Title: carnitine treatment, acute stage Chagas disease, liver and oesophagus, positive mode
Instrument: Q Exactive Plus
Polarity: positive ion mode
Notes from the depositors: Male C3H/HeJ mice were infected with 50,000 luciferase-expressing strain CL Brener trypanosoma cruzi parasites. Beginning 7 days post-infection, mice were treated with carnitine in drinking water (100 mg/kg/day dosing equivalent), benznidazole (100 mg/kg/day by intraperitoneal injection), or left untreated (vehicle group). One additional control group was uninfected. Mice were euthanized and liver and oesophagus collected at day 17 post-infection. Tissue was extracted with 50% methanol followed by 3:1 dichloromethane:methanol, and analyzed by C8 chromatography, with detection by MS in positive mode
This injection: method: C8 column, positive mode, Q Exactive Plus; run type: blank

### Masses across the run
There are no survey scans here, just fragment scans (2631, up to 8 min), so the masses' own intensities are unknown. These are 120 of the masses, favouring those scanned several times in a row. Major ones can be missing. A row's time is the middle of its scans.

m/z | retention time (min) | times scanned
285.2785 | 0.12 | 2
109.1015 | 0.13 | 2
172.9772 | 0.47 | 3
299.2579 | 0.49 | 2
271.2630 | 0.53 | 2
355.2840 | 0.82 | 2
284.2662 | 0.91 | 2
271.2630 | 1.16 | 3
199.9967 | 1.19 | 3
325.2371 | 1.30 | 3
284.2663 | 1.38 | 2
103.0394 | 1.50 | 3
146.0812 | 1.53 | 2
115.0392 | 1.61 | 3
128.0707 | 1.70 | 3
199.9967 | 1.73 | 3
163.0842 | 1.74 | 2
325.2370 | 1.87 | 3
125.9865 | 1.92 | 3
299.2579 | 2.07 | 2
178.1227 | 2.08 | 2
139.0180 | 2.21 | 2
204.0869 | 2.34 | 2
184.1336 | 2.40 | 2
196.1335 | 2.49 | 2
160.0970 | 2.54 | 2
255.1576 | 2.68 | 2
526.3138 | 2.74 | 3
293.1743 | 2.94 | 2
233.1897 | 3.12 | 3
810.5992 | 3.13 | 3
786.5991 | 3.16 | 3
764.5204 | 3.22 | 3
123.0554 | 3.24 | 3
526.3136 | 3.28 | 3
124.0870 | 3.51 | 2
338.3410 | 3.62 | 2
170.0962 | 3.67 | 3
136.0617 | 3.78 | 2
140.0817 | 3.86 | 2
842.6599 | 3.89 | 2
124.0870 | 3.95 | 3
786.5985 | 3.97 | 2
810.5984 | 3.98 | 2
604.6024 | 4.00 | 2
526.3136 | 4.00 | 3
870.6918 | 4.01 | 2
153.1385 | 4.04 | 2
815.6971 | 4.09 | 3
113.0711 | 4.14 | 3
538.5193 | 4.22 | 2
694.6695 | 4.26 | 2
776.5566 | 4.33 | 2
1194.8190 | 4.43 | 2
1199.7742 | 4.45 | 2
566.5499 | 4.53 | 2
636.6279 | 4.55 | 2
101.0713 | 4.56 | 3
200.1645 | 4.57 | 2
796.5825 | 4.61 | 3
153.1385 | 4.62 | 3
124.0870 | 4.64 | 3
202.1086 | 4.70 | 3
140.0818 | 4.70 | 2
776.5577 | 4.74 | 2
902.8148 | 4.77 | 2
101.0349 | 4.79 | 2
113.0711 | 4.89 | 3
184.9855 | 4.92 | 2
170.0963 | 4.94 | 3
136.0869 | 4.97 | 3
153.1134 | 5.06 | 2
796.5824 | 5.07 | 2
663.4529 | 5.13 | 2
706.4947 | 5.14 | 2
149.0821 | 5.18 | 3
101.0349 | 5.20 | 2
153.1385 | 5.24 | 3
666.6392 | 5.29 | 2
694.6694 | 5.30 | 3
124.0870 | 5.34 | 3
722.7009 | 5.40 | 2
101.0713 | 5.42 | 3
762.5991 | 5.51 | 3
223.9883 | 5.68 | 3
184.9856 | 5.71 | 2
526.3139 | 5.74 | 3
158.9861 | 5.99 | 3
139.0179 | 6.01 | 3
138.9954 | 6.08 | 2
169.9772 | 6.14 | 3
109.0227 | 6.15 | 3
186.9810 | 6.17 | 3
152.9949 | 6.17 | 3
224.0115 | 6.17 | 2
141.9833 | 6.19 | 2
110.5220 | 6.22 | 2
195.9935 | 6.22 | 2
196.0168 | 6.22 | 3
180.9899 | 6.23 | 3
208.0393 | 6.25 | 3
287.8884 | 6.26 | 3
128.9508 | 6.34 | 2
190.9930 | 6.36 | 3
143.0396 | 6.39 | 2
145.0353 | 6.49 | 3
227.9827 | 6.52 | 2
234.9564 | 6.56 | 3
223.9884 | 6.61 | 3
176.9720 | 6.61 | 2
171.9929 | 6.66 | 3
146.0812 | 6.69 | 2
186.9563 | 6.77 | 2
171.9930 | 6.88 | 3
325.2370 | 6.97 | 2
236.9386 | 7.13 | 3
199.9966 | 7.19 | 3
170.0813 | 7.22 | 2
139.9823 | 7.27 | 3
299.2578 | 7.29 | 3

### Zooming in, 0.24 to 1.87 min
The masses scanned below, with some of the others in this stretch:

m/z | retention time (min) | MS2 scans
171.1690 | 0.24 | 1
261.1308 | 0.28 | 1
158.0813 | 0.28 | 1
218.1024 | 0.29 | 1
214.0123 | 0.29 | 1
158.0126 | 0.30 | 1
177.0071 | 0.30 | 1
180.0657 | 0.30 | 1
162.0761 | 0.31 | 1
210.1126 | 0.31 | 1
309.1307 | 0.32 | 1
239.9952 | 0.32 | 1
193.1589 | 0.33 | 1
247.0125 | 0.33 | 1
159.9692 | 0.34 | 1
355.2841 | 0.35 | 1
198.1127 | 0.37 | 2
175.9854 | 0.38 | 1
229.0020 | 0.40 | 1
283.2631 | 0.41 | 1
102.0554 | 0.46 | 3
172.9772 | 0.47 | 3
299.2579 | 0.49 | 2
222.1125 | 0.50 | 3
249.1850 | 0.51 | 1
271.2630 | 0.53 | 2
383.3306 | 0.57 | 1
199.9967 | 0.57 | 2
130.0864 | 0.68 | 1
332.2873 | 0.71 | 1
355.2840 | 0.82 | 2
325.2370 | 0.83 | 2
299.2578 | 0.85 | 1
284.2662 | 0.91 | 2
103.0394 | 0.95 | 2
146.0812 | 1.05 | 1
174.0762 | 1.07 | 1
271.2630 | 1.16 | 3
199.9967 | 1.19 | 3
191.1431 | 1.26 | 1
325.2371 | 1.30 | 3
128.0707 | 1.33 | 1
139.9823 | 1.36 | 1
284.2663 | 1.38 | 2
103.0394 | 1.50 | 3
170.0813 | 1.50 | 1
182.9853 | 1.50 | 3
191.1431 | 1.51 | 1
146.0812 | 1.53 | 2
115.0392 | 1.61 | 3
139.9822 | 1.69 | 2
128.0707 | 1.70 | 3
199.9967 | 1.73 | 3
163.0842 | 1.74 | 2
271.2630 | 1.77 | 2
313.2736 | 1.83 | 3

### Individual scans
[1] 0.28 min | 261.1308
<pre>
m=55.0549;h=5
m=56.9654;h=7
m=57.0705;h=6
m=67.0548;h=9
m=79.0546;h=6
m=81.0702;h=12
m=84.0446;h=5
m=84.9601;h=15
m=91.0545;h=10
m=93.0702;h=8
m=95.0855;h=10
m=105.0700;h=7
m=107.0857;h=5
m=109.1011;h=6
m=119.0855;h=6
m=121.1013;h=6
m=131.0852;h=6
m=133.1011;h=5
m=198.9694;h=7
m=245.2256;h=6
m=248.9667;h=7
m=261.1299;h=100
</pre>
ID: By mass alone: 133.1011 C10H13+, 131.0852 C10H11+, 121.1013 C9H13+, 119.0855 C9H11+, 109.1011 C8H13+, 107.0857 C8H11+, 105.0700 C8H9+, 95.0855 C7H11+, 93.0702 C7H9+, 91.0545 C7H7+, 84.0446 C4H6NO+, 81.0702 C6H9+, 79.0546 C6H7+, 67.0548 C5H7+, 57.0705 C4H9+, 55.0549 C4H7+. Formula: undetermined. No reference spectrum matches.

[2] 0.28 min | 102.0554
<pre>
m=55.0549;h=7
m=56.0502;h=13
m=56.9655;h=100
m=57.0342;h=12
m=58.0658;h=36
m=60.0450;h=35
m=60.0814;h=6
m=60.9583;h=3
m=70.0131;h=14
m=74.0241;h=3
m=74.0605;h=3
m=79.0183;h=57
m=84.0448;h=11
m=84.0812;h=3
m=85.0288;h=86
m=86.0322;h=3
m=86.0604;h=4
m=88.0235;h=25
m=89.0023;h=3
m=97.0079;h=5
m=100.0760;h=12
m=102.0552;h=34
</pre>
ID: Tentative composition C4H8NO2+.

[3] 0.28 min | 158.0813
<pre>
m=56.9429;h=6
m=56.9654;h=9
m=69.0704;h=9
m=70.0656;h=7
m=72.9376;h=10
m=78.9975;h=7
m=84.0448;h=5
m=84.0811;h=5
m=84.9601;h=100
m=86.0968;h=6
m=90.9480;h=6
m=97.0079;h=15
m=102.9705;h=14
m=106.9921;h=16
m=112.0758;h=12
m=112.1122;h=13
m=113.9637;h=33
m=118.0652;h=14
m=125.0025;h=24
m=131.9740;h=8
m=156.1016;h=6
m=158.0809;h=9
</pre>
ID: Likely formula C7H11NO3 ([M+H]+, ion C7H12NO3+). Much of the strong signal is not assigned to this ion.

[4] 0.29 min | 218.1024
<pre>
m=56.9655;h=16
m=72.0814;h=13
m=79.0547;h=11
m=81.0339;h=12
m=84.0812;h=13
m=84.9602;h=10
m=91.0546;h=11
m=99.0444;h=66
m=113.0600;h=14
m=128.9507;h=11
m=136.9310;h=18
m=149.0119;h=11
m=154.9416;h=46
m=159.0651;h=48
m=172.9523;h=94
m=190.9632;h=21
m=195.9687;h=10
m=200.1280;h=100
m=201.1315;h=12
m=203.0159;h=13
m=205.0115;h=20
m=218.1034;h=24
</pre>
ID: Tentative composition C9H16NO5+. This ion alone may not settle the call. Much of the strong signal is not assigned to this ion.

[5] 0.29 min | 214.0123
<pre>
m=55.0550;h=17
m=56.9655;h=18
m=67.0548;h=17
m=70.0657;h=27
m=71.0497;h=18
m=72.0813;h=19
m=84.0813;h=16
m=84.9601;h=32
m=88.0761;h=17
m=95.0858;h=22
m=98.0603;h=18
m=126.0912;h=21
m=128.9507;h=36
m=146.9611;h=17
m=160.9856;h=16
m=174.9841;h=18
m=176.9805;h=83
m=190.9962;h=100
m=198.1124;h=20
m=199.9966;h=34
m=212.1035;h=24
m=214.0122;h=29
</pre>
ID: Likely inorganic or metal-containing ion. A better scan would help confirm this.

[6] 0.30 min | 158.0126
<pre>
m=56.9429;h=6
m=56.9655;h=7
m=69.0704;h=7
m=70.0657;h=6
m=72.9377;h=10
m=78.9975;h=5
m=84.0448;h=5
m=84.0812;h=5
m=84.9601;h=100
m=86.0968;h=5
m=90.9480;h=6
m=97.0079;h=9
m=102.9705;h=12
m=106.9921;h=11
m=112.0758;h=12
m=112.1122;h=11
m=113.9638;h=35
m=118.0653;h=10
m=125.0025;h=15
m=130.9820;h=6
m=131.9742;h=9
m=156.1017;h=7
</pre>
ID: Formula: undetermined. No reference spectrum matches.

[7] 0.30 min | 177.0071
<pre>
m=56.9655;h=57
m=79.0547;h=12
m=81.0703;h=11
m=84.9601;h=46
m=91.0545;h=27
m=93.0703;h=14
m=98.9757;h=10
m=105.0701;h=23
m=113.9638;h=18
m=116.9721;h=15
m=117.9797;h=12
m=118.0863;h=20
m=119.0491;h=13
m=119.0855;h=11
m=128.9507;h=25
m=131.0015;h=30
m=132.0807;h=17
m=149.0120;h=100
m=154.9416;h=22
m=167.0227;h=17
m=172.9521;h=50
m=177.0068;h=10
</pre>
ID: Likely iron adduct ion: FeC2H9N4O2+.

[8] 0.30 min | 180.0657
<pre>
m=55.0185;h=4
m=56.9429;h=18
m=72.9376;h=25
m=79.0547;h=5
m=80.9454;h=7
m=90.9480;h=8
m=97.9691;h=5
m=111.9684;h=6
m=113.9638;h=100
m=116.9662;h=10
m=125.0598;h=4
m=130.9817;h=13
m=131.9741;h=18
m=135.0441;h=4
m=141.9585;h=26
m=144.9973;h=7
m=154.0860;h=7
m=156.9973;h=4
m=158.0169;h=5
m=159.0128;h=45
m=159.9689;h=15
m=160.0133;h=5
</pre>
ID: Tentative composition C9H10NO3+. A better scan would help confirm this. Much of the strong signal is not assigned to this ion.

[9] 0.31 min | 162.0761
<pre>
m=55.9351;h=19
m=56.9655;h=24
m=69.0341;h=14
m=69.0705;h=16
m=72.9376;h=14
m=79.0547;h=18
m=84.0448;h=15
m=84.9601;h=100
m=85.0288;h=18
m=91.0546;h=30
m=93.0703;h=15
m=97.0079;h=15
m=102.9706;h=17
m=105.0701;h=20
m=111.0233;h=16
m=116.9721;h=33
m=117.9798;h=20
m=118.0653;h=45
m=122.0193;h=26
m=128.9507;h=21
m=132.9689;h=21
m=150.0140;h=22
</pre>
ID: Tentative composition C6H12NO4+. This ion alone may not settle the call. Much of the strong signal is not assigned to this ion.

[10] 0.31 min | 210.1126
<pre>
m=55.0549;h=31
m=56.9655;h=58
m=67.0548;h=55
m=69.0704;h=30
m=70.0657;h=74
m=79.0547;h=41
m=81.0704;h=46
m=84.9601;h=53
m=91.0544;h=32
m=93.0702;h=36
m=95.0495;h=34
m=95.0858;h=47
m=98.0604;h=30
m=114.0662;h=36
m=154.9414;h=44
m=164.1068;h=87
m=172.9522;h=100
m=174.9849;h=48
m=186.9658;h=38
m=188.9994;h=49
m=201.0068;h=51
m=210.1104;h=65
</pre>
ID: Neutral losses: CH2O2 to 164.1068, C5H7NO3 to 81.0704. By mass alone: 98.0604 C5H8NO+, 95.0858 C7H11+, 95.0495 C6H7O+, 93.0702 C7H9+, 91.0544 C7H7+, 81.0704 C6H9+, 79.0547 C6H7+, 70.0657 C4H8N+, 69.0704 C5H9+, 67.0548 C5H7+, 55.0549 C4H7+. Formula: undetermined. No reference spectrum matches.

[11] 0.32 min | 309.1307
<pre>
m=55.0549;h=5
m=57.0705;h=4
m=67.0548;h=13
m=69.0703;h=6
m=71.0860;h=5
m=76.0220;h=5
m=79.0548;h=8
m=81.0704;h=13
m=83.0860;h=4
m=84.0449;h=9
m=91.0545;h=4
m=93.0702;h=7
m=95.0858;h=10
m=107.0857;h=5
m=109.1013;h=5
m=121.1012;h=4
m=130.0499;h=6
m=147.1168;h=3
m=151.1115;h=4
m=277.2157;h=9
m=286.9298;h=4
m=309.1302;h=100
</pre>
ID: Tentative composition C12H17N6O4+. This ion alone may not settle the call.
Assigned peaks:
55.0549 C4H7+
57.0705 C4H9+
67.0548 C5H7+
69.0703 C5H9+
71.0860 C5H11+
79.0548 C6H7+
81.0704 C6H9+
83.0860 C6H11+
84.0449 C4H6NO+
91.0545 C7H7+
93.0702 C7H9+
95.0858 C7H11+
107.0857 C8H11+
109.1013 C8H13+
130.0499 C5H8NO3+
309.1302 precursor

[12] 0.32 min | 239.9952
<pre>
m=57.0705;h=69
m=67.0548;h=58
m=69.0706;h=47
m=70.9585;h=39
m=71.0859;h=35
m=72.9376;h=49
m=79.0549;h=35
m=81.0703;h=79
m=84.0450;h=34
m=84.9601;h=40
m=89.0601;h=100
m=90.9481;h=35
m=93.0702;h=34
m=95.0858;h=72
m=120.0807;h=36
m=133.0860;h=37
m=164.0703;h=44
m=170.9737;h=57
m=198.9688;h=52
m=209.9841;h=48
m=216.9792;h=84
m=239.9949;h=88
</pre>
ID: Likely inorganic or metal-containing ion.

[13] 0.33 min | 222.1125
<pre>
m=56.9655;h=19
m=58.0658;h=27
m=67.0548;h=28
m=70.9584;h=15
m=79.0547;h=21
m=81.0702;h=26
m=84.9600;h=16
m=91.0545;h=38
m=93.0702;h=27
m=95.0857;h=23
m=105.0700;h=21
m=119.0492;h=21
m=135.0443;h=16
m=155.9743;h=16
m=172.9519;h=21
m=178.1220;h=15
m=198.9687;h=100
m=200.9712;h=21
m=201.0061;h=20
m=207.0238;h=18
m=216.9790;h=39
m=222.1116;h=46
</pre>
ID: Ion formula C12H16NO3+; adduct and structure open. A better scan would help confirm this.
Assigned peaks:
58.0658 C3H8N+
67.0548 C5H7+
79.0547 C6H7+
81.0702 C6H9+
91.0545 C7H7+
93.0702 C7H9+
95.0857 C7H11+
105.0700 C8H9+
119.0492 C8H7O+
135.0443 C8H7O2+
178.1220 C11H16NO+
222.1116 precursor

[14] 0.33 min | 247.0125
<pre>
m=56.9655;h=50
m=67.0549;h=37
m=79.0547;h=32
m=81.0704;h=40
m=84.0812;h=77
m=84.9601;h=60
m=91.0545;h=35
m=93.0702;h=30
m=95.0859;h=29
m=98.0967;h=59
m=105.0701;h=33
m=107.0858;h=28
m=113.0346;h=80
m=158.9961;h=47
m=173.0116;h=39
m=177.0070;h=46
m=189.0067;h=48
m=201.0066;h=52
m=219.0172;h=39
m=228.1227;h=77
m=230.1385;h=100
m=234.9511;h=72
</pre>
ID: Neutral losses: CO to 219.0172, CH2O2 to 201.0066, C2H2O3 to 173.0116, C6H10O5 to 84.9601. By mass alone: 113.0346 C4H5N2O2+, 67.0549 C5H7+. Formula: undetermined. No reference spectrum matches.

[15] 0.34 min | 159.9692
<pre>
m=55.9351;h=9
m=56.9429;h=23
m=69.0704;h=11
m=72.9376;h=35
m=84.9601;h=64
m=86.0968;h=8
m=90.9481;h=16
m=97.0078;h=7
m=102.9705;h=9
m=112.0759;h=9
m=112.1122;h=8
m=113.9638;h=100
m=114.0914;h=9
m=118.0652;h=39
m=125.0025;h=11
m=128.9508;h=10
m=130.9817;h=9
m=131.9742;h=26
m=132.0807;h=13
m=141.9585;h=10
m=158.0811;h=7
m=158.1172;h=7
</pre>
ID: Likely iron adduct ion: FeC3H6NO3+.

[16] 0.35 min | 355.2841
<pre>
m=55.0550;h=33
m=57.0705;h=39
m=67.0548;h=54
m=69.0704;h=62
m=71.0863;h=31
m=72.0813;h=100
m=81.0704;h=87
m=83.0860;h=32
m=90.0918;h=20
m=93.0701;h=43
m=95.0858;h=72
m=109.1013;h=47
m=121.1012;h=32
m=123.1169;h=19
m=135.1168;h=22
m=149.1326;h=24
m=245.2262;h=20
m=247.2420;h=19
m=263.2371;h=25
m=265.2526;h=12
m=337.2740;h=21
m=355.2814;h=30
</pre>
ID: Ion formula C21H39O4+; adduct and structure open.
Assigned peaks:
55.0550 C4H7+
57.0705 C4H9+
67.0548 C5H7+
69.0704 C5H9+
71.0863 C5H11+
81.0704 C6H9+
83.0860 C6H11+
93.0701 C7H9+
95.0858 C7H11+
109.1013 C8H13+
121.1012 C9H13+
123.1169 C9H15+
135.1168 C10H15+
149.1326 C11H17+
245.2262 C18H29+
247.2420 C18H31+
263.2371 C18H31O+
265.2526 C18H33O+
337.2740 C21H37O3+
355.2814 precursor

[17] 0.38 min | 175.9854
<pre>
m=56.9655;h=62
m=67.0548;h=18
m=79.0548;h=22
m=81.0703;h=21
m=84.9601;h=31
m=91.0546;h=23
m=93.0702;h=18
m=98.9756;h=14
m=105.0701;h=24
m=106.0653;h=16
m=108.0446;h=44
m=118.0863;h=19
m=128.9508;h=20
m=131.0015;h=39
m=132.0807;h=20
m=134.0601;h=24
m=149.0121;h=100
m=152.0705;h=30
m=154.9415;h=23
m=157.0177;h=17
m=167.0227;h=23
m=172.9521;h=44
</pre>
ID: Formula: undetermined. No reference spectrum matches.

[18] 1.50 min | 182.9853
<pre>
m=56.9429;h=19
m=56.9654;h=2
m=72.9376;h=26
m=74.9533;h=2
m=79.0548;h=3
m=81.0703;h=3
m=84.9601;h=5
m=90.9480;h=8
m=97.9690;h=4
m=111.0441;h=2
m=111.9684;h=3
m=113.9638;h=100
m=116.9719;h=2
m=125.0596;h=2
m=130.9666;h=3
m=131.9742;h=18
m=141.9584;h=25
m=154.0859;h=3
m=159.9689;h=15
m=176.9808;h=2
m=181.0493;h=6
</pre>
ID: Likely iron adduct ion: FeC5H7N2O2+.

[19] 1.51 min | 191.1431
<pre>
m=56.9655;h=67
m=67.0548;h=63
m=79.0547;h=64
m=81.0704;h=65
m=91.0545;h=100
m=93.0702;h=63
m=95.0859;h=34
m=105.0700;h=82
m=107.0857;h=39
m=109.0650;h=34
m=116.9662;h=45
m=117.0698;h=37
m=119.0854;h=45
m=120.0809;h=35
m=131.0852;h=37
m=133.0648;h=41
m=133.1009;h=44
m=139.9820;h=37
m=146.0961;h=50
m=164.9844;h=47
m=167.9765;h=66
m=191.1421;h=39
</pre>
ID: By mass alone: 146.0961 C10H12N+, 133.1009 C10H13+, 131.0852 C10H11+, 120.0809 C8H10N+, 119.0854 C9H11+, 117.0698 C9H9+, 109.0650 C7H9O+, 107.0857 C8H11+, 105.0700 C8H9+, 95.0859 C7H11+, 93.0702 C7H9+, 91.0545 C7H7+, 81.0704 C6H9+, 79.0547 C6H7+, 67.0548 C5H7+. Formula: undetermined. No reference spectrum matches.

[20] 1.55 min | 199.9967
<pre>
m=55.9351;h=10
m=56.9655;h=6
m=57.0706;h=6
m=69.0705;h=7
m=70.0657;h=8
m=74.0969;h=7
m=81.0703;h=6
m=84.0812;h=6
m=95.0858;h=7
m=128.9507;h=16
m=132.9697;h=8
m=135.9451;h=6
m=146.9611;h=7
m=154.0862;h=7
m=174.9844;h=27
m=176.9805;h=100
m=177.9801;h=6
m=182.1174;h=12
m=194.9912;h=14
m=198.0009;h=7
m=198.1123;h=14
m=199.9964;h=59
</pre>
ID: Likely iron adduct ion: FeC2H9N4O2Na+.

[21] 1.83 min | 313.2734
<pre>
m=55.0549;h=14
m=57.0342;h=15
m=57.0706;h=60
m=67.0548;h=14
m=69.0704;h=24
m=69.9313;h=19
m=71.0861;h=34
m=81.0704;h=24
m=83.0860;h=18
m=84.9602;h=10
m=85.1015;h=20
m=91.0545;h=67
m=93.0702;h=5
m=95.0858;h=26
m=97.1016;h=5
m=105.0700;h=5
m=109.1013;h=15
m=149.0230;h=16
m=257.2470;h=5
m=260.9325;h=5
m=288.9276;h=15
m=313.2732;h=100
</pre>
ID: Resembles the [M+H-H2O]+ spectrum of MG 12:0 (m/z 257.2111); the precursor differs by +C4H8. That gives C19H37O3+. Treat the relationship as a lead only.
Assigned peaks:
55.0549 C4H7+
57.0342 C3H5O+
57.0706 C4H9+
67.0548 C5H7+
69.0704 C5H9+
71.0861 C5H11+
81.0704 C6H9+
83.0860 C6H11+
85.1015 C6H13+
91.0545 C7H7+
93.0702 C7H9+
95.0858 C7H11+
97.1016 C7H13+
105.0700 C8H9+
109.1013 C8H13+
257.2470 C16H33O2+
313.2732 precursor

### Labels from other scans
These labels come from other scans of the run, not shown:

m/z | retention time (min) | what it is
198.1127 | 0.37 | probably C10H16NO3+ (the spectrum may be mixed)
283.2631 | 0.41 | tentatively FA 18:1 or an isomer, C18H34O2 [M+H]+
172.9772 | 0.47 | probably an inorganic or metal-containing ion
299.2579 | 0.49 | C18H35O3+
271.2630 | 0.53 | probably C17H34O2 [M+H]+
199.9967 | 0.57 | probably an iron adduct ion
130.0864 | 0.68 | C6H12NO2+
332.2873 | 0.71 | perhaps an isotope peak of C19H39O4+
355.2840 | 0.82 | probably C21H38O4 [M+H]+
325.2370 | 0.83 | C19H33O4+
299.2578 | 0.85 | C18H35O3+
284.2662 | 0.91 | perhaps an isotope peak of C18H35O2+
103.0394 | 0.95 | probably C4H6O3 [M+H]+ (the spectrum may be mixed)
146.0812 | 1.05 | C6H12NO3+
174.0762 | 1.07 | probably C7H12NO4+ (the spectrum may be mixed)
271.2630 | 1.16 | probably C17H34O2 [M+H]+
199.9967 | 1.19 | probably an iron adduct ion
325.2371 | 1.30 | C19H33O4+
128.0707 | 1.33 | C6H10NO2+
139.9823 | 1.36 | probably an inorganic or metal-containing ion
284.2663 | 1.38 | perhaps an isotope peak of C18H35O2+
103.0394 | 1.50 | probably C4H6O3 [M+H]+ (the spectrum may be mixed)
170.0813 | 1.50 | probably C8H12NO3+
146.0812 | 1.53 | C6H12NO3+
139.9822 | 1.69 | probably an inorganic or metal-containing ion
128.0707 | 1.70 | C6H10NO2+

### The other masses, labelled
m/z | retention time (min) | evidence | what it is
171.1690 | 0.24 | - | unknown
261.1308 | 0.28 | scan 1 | unknown
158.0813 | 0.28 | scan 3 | probably C7H11NO3 [M+H]+ (the spectrum may be mixed)
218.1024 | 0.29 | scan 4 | tentatively C9H16NO5+ (the spectrum may be mixed)
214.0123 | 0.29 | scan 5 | probably an inorganic or metal-containing ion
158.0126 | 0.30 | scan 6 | unknown
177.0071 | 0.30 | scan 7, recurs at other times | probably an iron adduct ion (perhaps background, or a peak's tail)
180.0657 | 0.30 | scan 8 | tentatively C9H10NO3+ (the spectrum may be mixed)
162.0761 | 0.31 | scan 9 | tentatively C6H12NO4+ (the spectrum may be mixed)
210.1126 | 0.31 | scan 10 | unknown
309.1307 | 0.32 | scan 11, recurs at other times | tentatively C12H17N6O4+ (perhaps background, or a peak's tail)
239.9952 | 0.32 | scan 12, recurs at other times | probably an inorganic or metal-containing ion (perhaps background, or a peak's tail)
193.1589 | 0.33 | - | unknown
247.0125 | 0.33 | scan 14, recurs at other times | unknown (perhaps background, or a peak's tail)
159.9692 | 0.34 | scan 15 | probably an iron adduct ion
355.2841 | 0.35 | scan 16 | C21H39O4+
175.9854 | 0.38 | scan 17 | unknown
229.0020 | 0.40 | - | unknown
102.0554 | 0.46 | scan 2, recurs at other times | tentatively C4H8NO2+ (perhaps background, or a peak's tail)
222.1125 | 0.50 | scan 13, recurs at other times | probably C12H16NO3+ (perhaps background, or a peak's tail)
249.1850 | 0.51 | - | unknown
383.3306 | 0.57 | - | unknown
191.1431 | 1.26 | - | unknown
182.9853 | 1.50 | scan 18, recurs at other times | probably an iron adduct ion (perhaps background, or a peak's tail)
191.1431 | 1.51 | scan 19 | unknown
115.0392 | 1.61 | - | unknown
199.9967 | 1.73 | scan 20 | probably an iron adduct ion
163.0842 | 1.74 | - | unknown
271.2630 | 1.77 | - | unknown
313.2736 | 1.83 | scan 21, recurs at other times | C19H37O3+ (perhaps background, or a peak's tail)